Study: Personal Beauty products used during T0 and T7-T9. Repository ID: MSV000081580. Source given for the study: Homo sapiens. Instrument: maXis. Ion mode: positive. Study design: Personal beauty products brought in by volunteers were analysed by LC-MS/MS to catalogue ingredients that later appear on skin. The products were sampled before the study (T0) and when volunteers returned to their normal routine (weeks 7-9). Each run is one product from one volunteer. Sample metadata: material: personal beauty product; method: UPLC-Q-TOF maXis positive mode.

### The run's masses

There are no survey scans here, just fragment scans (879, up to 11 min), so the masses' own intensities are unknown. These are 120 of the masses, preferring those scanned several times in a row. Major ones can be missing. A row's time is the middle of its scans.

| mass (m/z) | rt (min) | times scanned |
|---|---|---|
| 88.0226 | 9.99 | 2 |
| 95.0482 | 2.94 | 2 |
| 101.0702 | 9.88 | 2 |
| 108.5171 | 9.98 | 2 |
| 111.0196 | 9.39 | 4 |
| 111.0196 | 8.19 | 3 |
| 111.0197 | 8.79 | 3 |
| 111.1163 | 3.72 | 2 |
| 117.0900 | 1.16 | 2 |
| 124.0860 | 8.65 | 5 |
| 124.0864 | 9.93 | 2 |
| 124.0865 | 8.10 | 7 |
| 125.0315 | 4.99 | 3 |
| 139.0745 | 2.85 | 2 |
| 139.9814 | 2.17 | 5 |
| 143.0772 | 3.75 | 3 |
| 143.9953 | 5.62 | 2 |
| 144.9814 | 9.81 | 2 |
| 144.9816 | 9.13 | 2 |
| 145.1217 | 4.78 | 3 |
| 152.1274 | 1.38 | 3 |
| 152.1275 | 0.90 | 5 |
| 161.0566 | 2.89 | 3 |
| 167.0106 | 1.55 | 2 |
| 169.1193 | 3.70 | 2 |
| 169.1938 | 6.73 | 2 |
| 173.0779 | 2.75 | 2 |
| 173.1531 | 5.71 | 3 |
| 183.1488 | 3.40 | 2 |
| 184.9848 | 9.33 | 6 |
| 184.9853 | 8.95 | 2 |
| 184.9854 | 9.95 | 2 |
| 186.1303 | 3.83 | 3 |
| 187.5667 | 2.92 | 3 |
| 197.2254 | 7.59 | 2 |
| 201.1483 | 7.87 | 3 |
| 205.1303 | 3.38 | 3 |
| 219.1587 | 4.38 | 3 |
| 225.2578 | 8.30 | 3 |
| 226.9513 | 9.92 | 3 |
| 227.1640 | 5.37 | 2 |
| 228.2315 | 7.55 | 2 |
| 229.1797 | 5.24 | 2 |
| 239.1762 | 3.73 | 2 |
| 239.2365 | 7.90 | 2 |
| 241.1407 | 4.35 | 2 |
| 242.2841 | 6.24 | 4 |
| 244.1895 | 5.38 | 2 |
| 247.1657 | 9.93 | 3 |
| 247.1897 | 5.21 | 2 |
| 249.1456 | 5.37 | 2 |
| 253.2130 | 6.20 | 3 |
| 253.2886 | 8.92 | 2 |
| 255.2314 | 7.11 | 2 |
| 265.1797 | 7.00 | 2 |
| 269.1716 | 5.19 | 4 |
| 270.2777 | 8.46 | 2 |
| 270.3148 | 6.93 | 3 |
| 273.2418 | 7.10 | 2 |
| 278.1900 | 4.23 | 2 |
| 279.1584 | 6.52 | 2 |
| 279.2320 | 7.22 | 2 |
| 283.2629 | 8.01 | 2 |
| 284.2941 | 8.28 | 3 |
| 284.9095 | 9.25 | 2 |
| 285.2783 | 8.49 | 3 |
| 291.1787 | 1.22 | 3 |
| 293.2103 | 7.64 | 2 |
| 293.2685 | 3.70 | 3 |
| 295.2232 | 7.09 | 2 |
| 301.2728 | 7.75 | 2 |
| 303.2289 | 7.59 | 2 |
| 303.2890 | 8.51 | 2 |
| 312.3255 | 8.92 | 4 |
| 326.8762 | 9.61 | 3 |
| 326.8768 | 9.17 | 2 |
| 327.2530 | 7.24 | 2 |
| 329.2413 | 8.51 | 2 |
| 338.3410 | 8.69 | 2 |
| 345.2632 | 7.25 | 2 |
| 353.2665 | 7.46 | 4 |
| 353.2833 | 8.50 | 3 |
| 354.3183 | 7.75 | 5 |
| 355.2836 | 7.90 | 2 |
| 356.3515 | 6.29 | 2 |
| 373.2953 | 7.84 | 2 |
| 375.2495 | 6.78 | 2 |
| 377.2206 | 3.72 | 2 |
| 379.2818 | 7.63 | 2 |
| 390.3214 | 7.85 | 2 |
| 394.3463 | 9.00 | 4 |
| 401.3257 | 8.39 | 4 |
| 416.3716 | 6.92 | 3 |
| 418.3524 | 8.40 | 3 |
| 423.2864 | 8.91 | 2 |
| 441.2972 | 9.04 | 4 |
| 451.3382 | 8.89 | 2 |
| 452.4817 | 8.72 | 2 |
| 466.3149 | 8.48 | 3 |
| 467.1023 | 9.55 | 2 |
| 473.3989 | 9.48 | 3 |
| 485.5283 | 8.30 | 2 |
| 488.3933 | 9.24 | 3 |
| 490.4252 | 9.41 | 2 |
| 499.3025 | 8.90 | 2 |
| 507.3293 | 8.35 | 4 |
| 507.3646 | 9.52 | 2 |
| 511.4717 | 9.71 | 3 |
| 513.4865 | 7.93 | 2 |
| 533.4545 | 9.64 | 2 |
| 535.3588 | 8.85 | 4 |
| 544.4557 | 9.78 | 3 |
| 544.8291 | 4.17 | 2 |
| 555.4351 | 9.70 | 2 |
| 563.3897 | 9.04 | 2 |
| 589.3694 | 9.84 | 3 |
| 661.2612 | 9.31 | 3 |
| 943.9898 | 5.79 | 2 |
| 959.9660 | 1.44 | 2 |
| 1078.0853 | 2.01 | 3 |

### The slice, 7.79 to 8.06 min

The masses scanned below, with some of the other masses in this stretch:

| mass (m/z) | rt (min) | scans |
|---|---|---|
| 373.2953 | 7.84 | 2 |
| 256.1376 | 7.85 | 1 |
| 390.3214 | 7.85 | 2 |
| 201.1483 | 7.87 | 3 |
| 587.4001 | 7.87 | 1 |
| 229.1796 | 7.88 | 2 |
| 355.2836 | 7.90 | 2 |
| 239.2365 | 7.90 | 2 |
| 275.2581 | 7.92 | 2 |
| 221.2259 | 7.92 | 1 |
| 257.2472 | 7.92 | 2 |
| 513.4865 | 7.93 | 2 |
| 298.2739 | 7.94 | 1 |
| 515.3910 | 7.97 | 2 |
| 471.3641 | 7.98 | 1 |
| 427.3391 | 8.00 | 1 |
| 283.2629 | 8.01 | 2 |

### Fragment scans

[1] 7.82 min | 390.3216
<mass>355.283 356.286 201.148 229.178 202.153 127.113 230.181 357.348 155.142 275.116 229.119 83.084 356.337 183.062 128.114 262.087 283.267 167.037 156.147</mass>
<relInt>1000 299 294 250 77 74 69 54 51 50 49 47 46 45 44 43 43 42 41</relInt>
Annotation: C21H44NO5+; most likely C21H40O5 as [M+NH4]+. No structure assigned. (p = 0.81).
Fragment ions: 127.113 C8H15O+; 155.142 C10H19O+; 201.148 C11H21O3+; 229.178 C13H25O3+; 355.283 C21H39O4+ (H2O + NH3 lost)

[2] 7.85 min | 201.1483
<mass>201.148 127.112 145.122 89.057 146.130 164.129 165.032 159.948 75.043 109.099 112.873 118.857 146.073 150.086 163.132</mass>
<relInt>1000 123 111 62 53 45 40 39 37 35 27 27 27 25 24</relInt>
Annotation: Best ion formula, uncertain: C11H21O3+. May be an in-source fragment. (p = 0.52).
Fragment ions: 75.043 C3H7O2+; 127.112 C8H15O+ (C3H6O2 lost); 145.122 C8H17O2+ (C3H4O lost); 163.132 C8H19O3+ (C3H2 lost); 201.148 precursor

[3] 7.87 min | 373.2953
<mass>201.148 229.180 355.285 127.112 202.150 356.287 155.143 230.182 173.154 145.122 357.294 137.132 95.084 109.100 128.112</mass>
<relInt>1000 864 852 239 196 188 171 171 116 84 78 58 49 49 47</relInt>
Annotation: Appears at about the same time as scan 1, and together they fit one molecule, C21H40O5, as [M+NH4]+ there and [M+H]+ here. So this ion is probably C21H41O5+.
Fragment ions: 127.112 C8H15O+; 137.132 C10H17+; 145.122 C8H17O2+; 155.143 C10H19O+; 173.154 C10H21O2+; 201.148 C11H21O3+; 229.180 C13H25O3+; 355.285 C21H39O4+ (H2O lost)

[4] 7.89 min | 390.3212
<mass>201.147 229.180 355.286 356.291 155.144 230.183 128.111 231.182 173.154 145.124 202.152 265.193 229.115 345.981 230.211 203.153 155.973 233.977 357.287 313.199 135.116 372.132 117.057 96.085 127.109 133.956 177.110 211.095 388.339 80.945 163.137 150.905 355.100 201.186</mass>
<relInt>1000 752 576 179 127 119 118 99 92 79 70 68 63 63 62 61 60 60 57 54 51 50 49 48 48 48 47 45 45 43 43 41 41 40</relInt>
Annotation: Best ion formula, uncertain: C21H44NO5+.
Fragment ions: 135.116 C10H15+; 155.144 C10H19O+; 173.154 C10H21O2+; 201.147 C11H21O3+; 201.186 C12H25O2+; 229.180 C13H25O3+; 230.211 C13H28NO2+; 355.286 C21H39O4+ (H2O + NH3 lost)

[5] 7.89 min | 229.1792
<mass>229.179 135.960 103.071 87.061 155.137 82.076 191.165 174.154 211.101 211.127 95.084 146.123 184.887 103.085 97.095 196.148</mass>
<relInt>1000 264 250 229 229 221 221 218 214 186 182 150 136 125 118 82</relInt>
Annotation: The ion is C13H25O3+. This scan alone may not settle the call. Some main peaks are unassigned, so the spectrum may be mixed.

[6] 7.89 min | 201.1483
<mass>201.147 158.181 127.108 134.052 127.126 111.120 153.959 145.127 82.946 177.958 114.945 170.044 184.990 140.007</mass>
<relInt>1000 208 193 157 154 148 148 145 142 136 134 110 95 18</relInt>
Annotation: Best ion formula, uncertain: C11H21O3+. This scan alone may not settle the call. Some main peaks are unassigned, so the spectrum may be mixed.

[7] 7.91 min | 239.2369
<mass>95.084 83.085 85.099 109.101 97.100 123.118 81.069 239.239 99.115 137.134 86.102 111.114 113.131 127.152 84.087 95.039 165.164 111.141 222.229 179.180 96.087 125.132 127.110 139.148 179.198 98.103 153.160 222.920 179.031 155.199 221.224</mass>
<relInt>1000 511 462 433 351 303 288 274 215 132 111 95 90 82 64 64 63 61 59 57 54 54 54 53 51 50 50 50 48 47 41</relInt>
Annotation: The ion is C16H31O+. (p = 1.00). Class: Fatty Acyls. May be an in-source fragment.
Fragment ions: 81.069 C6H9+; 83.085 C6H11+; 95.084 C7H11+; 97.100 C7H13+; 109.101 C8H13+; 113.131 C8H17+; 123.118 C9H15+; 125.132 C9H17+; 127.110 C8H15O+; 139.148 C10H19+; 165.164 C12H21+ (C4H10O lost); 179.180 C13H23+ (C3H8O lost); 239.239 precursor

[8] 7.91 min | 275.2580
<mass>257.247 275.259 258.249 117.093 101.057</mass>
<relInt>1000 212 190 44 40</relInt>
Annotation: The ion is C16H35O3+. This ion alone may not settle the call. (p = 0.91).
Fragment ions: 257.247 C16H33O2+ (H2O lost); 275.259 precursor

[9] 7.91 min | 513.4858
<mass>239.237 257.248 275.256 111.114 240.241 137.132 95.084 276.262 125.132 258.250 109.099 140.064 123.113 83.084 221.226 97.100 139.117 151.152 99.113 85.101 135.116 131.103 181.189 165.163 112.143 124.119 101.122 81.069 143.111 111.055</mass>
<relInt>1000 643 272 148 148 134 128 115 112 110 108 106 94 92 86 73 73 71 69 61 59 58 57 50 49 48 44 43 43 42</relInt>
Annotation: The ion is C32H65O4+. (p = 1.00).
Fragment ions: 81.069 C6H9+; 85.101 C6H13+; 95.084 C7H11+; 125.132 C9H17+; 135.116 C10H15+; 137.132 C10H17+; 165.163 C12H21+; 221.226 C16H29+; 239.237 C16H31O+; 257.248 C16H33O2+; 275.256 C16H35O3+

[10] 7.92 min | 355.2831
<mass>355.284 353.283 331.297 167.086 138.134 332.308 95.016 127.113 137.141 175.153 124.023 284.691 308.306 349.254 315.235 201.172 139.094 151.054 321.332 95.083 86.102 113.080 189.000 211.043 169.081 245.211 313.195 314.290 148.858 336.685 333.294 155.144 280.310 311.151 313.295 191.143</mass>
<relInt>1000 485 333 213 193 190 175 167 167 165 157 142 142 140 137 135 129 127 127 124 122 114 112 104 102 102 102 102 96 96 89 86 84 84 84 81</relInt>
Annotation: Best ion formula, uncertain: C21H39O4+. This scan alone may not settle the call. Some main peaks are unassigned, so the spectrum may be mixed.

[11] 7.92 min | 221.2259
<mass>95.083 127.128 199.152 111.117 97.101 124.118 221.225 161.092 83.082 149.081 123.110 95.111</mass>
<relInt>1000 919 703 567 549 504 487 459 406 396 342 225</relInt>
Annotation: Best ion formula, uncertain: C16H29+. This scan alone may not settle the call. Some main peaks are unassigned, so the spectrum may be mixed.

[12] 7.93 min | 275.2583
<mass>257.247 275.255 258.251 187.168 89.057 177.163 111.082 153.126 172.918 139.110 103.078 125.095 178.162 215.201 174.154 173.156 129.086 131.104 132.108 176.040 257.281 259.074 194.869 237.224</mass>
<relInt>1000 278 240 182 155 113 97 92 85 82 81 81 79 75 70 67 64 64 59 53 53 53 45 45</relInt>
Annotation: Best ion formula, uncertain: C16H35O3+. May be an in-source fragment. (p = 0.60).
Fragment ions: 125.095 C8H13O+; 139.110 C9H15O+; 177.163 C13H21+; 187.168 C11H23O2+ (C5H12O lost); 215.201 C13H27O2+ (C3H8O lost); 257.247 C16H33O2+ (H2O lost); 275.255 precursor

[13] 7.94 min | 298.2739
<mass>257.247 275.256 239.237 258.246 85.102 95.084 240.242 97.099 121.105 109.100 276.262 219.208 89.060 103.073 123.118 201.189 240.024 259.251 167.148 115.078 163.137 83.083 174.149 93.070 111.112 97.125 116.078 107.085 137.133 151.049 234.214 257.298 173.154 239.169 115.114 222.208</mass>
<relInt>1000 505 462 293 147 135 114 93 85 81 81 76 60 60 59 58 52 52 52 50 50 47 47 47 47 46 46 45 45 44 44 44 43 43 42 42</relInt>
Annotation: The ion is C18H36NO2+. (p = 0.95).
Fragment ions: 85.102 C6H13+; 93.070 C7H9+; 95.084 C7H11+; 107.085 C8H11+; 109.100 C8H13+; 123.118 C9H15+; 137.133 C10H17+; 173.154 C10H21O2+; 174.149 C9H20NO2+; 239.237 C16H31O+ (C2H5NO lost); 257.247 C16H33O2+ (C2H3N lost)

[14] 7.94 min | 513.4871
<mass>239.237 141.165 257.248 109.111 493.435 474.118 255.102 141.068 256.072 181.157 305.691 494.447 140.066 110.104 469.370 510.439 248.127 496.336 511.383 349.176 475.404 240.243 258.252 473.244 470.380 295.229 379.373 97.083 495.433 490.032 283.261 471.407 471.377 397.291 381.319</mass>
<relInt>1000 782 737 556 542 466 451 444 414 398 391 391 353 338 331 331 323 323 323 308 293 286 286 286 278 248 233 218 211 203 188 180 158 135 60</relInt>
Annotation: Best ion formula, uncertain: C32H65O4+. Some main peaks are unassigned, so the spectrum may be mixed.

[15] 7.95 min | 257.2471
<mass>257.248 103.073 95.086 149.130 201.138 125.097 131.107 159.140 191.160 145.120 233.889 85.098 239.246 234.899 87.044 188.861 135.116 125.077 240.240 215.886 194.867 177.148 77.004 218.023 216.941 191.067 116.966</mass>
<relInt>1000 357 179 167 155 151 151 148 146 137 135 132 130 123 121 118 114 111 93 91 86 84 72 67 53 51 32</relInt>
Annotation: The ion is C16H33O2+. This scan alone may not settle the call. Some main peaks are unassigned, so the spectrum may be mixed.

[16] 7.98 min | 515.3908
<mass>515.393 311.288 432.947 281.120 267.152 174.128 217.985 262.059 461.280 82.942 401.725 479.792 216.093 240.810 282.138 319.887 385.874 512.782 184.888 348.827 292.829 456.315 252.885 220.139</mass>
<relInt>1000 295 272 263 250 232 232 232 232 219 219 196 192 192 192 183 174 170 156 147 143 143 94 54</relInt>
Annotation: Neutral losses: C3H9N to 456.315. Small ions: 174.128 C12H16N+.

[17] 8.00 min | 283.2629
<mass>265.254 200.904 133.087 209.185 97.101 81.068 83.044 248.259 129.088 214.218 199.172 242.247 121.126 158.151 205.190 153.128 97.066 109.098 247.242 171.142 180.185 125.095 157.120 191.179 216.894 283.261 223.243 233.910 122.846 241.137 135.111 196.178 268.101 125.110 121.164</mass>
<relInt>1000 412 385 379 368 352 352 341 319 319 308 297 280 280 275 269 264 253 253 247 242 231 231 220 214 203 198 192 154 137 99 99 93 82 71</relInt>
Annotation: The ion is C18H35O2+. Some main peaks are unassigned, so the spectrum may be mixed.

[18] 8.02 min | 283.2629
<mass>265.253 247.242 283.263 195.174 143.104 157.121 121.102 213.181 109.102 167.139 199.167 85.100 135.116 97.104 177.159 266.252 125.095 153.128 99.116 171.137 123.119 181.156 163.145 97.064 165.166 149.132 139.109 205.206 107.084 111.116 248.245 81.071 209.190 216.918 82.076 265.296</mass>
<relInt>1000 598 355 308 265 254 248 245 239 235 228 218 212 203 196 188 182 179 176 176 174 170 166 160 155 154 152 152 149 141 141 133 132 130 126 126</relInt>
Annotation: The ion is C18H35O2+. (p = 0.99). Class: Fatty Acyls.
Fragment ions: 81.071 C6H9+; 85.100 C6H13+; 97.064 C6H9O+; 99.116 C7H15+; 107.084 C8H11+; 109.102 C8H13+; 111.116 C8H15+; 121.102 C9H13+; 125.095 C8H13O+; 135.116 C10H15+; 149.132 C11H17+; 153.128 C10H17O+; 171.137 C10H19O2+; 195.174 C13H23O+ (C5H12O lost); 209.190 C14H25O+ (C4H10O lost); 247.242 C18H31+ (2 H2O lost); 265.253 C18H33O+ (H2O lost); 283.263 precursor

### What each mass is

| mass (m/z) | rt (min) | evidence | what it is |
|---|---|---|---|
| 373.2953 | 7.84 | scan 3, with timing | probably [M+H]+ of the molecule that gives 390.3214 (C21H40O5) |
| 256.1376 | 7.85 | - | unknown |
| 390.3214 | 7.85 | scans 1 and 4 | probably C21H40O5 [M+NH4]+ |
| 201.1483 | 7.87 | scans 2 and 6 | tentatively C11H21O3+ |
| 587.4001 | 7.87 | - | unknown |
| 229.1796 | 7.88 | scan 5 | probably C13H25O3+ (the spectrum may be mixed) |
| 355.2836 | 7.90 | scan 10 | tentatively C21H39O4+ (the spectrum may be mixed) |
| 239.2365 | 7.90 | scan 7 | C16H31O+ |
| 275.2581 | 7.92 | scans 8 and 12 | probably C16H35O3+ |
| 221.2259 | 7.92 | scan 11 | tentatively C16H29+ (the spectrum may be mixed) |
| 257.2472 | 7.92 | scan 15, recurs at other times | probably C16H33O2+ (the spectrum may be mixed) (perhaps background, or a peak's tail) |
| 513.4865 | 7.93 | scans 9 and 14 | C32H65O4+ |
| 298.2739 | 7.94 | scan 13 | C18H36NO2+ |
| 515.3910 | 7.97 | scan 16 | unknown |
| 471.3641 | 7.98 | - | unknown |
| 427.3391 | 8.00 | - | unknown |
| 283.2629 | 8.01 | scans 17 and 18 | probably C18H35O2+ (the spectrum may be mixed) |

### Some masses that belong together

- At 7.85 min, 2 masses probably come from one molecule, C21H40O5: 390.3214 [M+NH4]+ and 373.2953 [M+H]+.